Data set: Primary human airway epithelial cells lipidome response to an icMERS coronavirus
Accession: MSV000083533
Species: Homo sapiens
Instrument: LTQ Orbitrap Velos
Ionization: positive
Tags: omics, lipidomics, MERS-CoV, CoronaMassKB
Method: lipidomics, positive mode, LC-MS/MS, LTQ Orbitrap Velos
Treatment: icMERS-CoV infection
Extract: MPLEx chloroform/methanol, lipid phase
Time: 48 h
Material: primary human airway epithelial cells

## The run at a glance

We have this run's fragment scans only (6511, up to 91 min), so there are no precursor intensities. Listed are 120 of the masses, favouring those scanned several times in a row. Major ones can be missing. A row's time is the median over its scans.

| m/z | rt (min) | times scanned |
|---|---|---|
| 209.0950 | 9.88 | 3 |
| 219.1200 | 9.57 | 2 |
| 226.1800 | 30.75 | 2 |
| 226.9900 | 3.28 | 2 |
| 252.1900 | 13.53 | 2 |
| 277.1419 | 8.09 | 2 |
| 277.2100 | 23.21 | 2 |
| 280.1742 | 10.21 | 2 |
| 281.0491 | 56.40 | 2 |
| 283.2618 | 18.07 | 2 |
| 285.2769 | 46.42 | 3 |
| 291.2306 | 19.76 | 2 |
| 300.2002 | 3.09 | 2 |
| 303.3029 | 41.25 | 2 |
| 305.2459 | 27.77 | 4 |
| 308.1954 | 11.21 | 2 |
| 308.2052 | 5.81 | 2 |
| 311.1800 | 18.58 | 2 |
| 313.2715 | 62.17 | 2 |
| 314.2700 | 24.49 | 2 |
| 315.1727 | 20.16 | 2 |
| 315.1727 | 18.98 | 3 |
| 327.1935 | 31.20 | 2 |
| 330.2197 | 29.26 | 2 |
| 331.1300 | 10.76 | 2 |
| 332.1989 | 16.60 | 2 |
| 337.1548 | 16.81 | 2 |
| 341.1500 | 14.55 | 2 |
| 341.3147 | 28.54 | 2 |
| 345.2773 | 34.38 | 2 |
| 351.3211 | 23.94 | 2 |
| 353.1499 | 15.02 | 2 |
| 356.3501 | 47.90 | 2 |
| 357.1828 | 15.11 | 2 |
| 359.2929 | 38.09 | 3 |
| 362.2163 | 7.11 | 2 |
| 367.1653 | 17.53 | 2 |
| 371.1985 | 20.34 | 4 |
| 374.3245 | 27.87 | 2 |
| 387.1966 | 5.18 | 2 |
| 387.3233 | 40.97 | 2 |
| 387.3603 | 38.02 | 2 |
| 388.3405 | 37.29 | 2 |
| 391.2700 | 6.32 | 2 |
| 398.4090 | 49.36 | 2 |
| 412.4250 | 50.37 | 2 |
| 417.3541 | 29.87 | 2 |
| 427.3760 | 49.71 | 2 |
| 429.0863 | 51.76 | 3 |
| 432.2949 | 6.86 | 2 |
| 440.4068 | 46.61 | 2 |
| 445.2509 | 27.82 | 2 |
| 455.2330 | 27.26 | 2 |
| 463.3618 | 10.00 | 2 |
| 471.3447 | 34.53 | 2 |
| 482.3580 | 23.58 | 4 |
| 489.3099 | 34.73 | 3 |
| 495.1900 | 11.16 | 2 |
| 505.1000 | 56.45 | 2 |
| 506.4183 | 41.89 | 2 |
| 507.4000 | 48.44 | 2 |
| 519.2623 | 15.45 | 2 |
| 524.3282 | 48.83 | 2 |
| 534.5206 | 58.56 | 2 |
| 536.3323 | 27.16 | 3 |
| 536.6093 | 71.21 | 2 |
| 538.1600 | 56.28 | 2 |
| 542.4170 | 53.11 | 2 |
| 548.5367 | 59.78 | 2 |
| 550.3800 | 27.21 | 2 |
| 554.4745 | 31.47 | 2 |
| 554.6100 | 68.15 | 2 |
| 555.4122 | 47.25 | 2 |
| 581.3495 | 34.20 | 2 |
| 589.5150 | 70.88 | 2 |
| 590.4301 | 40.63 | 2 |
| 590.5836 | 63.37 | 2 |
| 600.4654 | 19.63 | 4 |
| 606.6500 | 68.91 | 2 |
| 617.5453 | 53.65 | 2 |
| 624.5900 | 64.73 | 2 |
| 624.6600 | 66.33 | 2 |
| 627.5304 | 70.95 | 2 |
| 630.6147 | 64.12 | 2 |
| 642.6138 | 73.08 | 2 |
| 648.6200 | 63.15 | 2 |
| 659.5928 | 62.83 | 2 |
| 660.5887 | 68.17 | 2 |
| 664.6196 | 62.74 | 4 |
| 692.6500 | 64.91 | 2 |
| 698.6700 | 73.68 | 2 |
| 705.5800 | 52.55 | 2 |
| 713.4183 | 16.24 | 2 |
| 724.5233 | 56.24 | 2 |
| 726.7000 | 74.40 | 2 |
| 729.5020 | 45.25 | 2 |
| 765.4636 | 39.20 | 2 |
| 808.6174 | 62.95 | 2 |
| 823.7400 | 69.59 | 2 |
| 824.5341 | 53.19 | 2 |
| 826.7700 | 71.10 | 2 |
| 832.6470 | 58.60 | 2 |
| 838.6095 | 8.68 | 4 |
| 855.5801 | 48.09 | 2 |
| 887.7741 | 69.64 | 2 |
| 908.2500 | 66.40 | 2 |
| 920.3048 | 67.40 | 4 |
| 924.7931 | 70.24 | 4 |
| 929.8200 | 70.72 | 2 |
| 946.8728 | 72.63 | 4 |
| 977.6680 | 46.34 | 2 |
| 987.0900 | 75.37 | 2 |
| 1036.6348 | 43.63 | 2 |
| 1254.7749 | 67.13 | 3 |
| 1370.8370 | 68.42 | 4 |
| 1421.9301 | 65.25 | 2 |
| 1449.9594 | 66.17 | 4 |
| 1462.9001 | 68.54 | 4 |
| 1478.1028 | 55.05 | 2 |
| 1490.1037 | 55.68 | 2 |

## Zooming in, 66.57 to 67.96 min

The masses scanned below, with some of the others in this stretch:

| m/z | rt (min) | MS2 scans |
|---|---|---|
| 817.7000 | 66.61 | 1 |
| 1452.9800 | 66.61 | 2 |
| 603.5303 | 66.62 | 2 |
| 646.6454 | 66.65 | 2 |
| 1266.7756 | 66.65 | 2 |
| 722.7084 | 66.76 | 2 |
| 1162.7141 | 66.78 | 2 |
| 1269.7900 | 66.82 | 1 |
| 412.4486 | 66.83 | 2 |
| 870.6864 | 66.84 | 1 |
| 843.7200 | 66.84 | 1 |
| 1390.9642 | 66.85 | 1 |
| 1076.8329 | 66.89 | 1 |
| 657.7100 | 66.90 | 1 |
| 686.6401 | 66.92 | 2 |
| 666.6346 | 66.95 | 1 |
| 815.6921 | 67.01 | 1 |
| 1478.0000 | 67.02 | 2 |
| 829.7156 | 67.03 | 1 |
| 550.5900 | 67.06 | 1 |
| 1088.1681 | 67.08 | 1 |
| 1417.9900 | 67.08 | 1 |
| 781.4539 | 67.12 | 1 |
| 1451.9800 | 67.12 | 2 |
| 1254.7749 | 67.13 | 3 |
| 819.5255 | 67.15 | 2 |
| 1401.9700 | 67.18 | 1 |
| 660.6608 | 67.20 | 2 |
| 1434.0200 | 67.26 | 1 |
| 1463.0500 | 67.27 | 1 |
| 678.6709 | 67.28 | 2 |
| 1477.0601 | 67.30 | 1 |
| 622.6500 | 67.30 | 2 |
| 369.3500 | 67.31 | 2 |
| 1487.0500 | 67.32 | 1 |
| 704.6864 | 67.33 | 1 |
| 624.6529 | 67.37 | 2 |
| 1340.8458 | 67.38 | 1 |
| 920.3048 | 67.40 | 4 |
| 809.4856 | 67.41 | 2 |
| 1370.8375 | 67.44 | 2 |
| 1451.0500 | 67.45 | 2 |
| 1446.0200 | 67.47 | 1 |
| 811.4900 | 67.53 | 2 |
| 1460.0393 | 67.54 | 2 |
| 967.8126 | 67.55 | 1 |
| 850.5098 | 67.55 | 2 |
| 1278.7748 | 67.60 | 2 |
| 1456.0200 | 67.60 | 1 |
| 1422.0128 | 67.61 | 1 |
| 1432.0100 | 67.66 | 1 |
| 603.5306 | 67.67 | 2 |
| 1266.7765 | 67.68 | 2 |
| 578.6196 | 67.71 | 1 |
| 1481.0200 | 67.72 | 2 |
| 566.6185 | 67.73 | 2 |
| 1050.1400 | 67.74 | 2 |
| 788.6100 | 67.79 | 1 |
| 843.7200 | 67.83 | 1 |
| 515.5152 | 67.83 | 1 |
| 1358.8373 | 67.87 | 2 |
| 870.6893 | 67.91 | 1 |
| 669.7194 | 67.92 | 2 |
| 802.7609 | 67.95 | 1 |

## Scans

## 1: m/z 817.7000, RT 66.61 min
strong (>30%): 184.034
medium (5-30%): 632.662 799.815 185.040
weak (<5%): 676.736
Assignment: Tentative composition C47H96N2O6P+. What was isolated is the M+2 isotope of that ion.

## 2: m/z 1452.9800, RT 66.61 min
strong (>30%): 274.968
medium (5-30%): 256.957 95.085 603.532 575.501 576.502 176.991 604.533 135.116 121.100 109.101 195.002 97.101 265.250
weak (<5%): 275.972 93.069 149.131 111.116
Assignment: Tentative composition C79H146NaO17P2+. What was isolated is the M+1 isotope of that ion.

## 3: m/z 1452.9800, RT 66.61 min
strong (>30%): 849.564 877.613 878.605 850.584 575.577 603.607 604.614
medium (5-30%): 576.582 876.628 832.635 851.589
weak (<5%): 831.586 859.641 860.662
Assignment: Tentative composition C79H146NaO17P2+. What was isolated is the M+1 isotope of that ion.

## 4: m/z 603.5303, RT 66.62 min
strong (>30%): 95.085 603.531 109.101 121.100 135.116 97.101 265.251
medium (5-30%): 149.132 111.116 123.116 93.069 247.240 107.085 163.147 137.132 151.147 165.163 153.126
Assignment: Fragments: 121.100 C9H13+, 109.101 C8H13+, 95.085 C7H11+. Ion C39H71O4+, likely [M+H-H2O]+ of C39H72O5; structure open.

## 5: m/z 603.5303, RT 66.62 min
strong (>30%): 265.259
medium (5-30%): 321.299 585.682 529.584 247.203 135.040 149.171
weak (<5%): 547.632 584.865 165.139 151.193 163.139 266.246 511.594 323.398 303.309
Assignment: Tentative composition C39H71O4+.

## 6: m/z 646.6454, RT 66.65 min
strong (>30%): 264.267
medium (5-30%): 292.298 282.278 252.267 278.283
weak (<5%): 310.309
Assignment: Assigned product ions: 292.298 C20H38N+, 282.278 C18H36NO+, 264.267 C18H34N+, 252.267 C17H34N+. Fragments are those of a ceramide. Mass fits Cer 18:1;O2/25:0, C43H85NO3, as [M+H-H2O]+. Double-bond positions are not determined.

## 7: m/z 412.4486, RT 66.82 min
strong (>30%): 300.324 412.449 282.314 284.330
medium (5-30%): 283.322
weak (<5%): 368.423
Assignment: Fragment formulas: 300.324 C19H42NO+, 284.330 C19H42N+, 282.314 C19H40N+. Ion C27H58NO+, likely [M]+ of C27H58NO; structure open.

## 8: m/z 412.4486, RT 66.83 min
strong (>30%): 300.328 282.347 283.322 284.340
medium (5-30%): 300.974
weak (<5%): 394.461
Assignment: Ion formula C27H58NO+; adduct and structure open. This scan alone may not settle the call.

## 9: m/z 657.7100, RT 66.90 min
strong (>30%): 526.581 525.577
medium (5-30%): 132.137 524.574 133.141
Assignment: Reads as inorganic or metal-containing ion.

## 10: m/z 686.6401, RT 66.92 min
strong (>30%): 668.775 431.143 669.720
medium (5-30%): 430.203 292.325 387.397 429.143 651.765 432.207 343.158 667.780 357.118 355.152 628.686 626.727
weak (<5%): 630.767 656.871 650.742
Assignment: Tentative composition C45H84NO3+. This scan alone may not settle the call. Some main peaks are unassigned, so the spectrum may be mixed.

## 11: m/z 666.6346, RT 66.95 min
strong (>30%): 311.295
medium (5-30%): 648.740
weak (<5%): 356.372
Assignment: Tentative composition C42H84NO4+.

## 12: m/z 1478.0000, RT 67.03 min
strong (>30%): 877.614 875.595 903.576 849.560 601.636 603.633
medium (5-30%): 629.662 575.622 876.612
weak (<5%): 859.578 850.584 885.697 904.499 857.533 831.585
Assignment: Tentative composition C81H148NaO17P2+. This scan alone may not settle the call. Some main peaks are unassigned, so the spectrum may be mixed.

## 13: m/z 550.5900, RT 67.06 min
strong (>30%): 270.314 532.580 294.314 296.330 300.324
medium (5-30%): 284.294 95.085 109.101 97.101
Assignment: Assigned product ions: 532.580 C37H74N+, 296.330 C20H42N+, 294.314 C20H40N+, 270.314 C18H40N+. Ion formula C37H76NO+; adduct and structure open.

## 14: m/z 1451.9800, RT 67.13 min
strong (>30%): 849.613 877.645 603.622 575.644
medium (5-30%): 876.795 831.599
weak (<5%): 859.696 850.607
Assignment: Tentative composition C79H146NaO17P2+. This scan alone may not settle the call. Some main peaks are unassigned, so the spectrum may be mixed.

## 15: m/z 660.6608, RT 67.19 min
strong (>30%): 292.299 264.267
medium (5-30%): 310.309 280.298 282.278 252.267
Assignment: Assigned ions: 310.309 C20H40NO+, 292.299 C20H38N+, 280.298 C19H38N+, 264.267 C18H34N+. Fragments are those of a ceramide. Mass fits Cer 44:1;O2, C44H87NO3, as [M+H-H2O]+. Only the total of carbons and double bonds is known.

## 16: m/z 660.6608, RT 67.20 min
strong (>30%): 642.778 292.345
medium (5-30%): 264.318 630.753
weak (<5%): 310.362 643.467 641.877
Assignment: Ion formula C44H86NO2+; adduct and structure open. This scan alone may not settle the call. Some main peaks are unassigned, so the spectrum may be mixed.

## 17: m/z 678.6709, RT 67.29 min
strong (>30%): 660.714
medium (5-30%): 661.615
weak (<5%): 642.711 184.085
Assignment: Tentative composition C44H88NO3+. This scan alone may not settle the call. Some main peaks are unassigned, so the spectrum may be mixed.

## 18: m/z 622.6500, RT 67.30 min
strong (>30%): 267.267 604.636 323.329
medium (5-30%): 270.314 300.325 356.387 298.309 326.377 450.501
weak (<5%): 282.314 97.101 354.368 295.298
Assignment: Fragments: 604.636 C41H82NO+, 323.329 C22H43O+, 267.267 C18H35O+. Tentative composition C41H84NO2+.

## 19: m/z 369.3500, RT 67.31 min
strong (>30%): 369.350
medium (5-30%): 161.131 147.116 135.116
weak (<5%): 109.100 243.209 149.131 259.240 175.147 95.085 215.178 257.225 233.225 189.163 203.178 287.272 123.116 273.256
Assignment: Fragments: 243.209 C18H27+, 161.131 C12H17+, 149.131 C11H17+, 147.116 C11H15+, 135.116 C10H15+, 109.100 C8H13+. Ion formula C27H45+; adduct and structure open. Class: Steroids and steroid derivatives.

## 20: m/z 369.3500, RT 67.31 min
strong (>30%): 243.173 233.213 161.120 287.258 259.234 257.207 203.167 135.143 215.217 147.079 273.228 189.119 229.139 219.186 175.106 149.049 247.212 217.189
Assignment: Ion formula C27H45+; adduct and structure open. This scan alone may not settle the call. Some main peaks are unassigned, so the spectrum may be mixed.

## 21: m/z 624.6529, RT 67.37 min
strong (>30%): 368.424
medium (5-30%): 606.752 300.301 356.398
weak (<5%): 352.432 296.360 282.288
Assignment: Tentative composition C41H84NO2+. What was isolated is the M+2 isotope of that ion.

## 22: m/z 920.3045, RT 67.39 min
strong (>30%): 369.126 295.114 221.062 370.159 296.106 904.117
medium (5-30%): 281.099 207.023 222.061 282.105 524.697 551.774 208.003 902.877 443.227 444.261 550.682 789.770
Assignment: Reads as siloxane background ion. This scan alone may not settle the call.

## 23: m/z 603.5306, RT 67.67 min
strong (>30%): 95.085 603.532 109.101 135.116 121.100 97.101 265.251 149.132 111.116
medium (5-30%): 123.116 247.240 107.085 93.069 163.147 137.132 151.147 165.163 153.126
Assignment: Fragment formulas: 135.116 C10H15+, 109.101 C8H13+, 95.085 C7H11+. Ion formula C39H71O4+; adduct and structure open.

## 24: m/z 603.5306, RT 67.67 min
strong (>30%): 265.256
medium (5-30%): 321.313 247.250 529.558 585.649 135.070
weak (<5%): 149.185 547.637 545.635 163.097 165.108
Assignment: Tentative composition C39H71O4+.

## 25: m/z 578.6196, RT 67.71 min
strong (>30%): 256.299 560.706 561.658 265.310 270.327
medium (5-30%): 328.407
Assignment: Tentative composition C39H80NO+.

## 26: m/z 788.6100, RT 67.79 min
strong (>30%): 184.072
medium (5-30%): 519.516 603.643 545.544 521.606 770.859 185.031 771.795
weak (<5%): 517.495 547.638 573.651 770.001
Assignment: Fragments: 603.643 C42H83O+, 517.495 C35H65O2+, 184.072 C5H15NO4P+. phosphatidylcholine; PC 36:1; C44H86NO8P; [M+H]+.

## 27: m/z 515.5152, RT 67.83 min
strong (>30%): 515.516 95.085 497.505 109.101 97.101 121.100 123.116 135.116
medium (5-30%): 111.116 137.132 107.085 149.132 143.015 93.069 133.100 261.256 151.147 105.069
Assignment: Assigned ions: 497.505 C36H65+, 123.116 C9H15+, 121.100 C9H13+, 109.101 C8H13+, 97.101 C7H13+, 95.085 C7H11+. Tentative composition C36H67O+.

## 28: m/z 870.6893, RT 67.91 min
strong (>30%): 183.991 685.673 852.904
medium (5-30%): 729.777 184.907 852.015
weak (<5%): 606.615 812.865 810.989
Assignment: Tentative composition C50H97NO8P+.

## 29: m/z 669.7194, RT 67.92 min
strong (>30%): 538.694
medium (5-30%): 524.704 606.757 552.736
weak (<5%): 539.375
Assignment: Reads as inorganic or metal-containing ion.

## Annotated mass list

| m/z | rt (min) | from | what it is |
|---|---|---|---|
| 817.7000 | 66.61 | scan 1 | perhaps an isotope peak of C47H96N2O6P+ |
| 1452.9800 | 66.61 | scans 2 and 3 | perhaps an isotope peak of C79H146NaO17P2+ |
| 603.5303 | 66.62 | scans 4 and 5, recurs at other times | probably C39H72O5 [M+H-H2O]+ (perhaps background, or a peak's tail) |
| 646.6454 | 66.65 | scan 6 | Cer 18:1;O2/25:0, C43H85NO3 [M+H-H2O]+ |
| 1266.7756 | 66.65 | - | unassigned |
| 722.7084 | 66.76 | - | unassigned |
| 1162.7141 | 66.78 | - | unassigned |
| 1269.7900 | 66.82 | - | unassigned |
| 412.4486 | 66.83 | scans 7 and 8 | probably C27H58NO [M]+ |
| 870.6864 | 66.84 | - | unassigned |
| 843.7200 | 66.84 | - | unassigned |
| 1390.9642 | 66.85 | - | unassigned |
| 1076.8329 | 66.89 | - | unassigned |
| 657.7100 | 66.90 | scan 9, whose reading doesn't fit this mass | unassigned |
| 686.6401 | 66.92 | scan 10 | tentatively C45H84NO3+ (the spectrum may be mixed) |
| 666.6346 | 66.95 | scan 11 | tentatively C42H84NO4+ |
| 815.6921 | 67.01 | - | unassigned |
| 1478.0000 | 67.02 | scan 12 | tentatively C81H148NaO17P2+ (the spectrum may be mixed) |
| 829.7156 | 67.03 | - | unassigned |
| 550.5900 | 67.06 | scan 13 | C37H76NO+ |
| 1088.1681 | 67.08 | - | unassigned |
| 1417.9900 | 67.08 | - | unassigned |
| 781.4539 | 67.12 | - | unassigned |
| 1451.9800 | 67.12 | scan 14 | tentatively C79H146NaO17P2+ (the spectrum may be mixed) |
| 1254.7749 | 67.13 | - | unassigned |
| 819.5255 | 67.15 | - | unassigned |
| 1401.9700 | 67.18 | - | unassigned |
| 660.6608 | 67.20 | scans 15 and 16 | Cer 44:1;O2, C44H87NO3 [M+H-H2O]+ |
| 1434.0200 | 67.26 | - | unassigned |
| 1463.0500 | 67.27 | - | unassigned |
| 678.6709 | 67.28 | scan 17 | tentatively C44H88NO3+ (the spectrum may be mixed) |
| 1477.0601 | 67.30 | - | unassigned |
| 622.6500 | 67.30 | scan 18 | tentatively C41H84NO2+ |
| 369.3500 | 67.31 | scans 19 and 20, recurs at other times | C27H45+ (perhaps background, or a peak's tail) |
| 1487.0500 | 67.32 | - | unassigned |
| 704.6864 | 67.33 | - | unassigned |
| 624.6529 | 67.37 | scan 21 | perhaps an isotope peak of C41H84NO2+ |
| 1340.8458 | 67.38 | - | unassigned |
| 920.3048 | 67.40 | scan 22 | probably a siloxane background ion |
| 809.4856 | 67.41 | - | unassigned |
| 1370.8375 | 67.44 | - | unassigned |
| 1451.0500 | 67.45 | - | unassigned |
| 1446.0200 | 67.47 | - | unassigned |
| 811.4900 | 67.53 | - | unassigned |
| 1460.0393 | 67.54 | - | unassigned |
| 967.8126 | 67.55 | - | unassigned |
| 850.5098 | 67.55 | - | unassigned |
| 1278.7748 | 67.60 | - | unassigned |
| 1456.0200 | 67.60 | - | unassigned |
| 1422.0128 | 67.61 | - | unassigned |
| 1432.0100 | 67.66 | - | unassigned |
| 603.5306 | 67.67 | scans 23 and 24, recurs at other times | C39H71O4+ (perhaps background, or a peak's tail) |
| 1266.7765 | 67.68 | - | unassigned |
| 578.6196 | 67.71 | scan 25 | tentatively C39H80NO+ |
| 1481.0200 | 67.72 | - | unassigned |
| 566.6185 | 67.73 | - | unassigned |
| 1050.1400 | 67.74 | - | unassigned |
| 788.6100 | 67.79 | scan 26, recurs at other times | PC 36:1, C44H86NO8P [M+H]+ (perhaps background, or a peak's tail) |
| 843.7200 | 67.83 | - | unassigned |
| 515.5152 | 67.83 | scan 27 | tentatively C36H67O+ |
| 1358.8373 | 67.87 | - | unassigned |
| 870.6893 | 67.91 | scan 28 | tentatively C50H97NO8P+ |
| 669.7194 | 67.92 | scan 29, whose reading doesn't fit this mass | unassigned |
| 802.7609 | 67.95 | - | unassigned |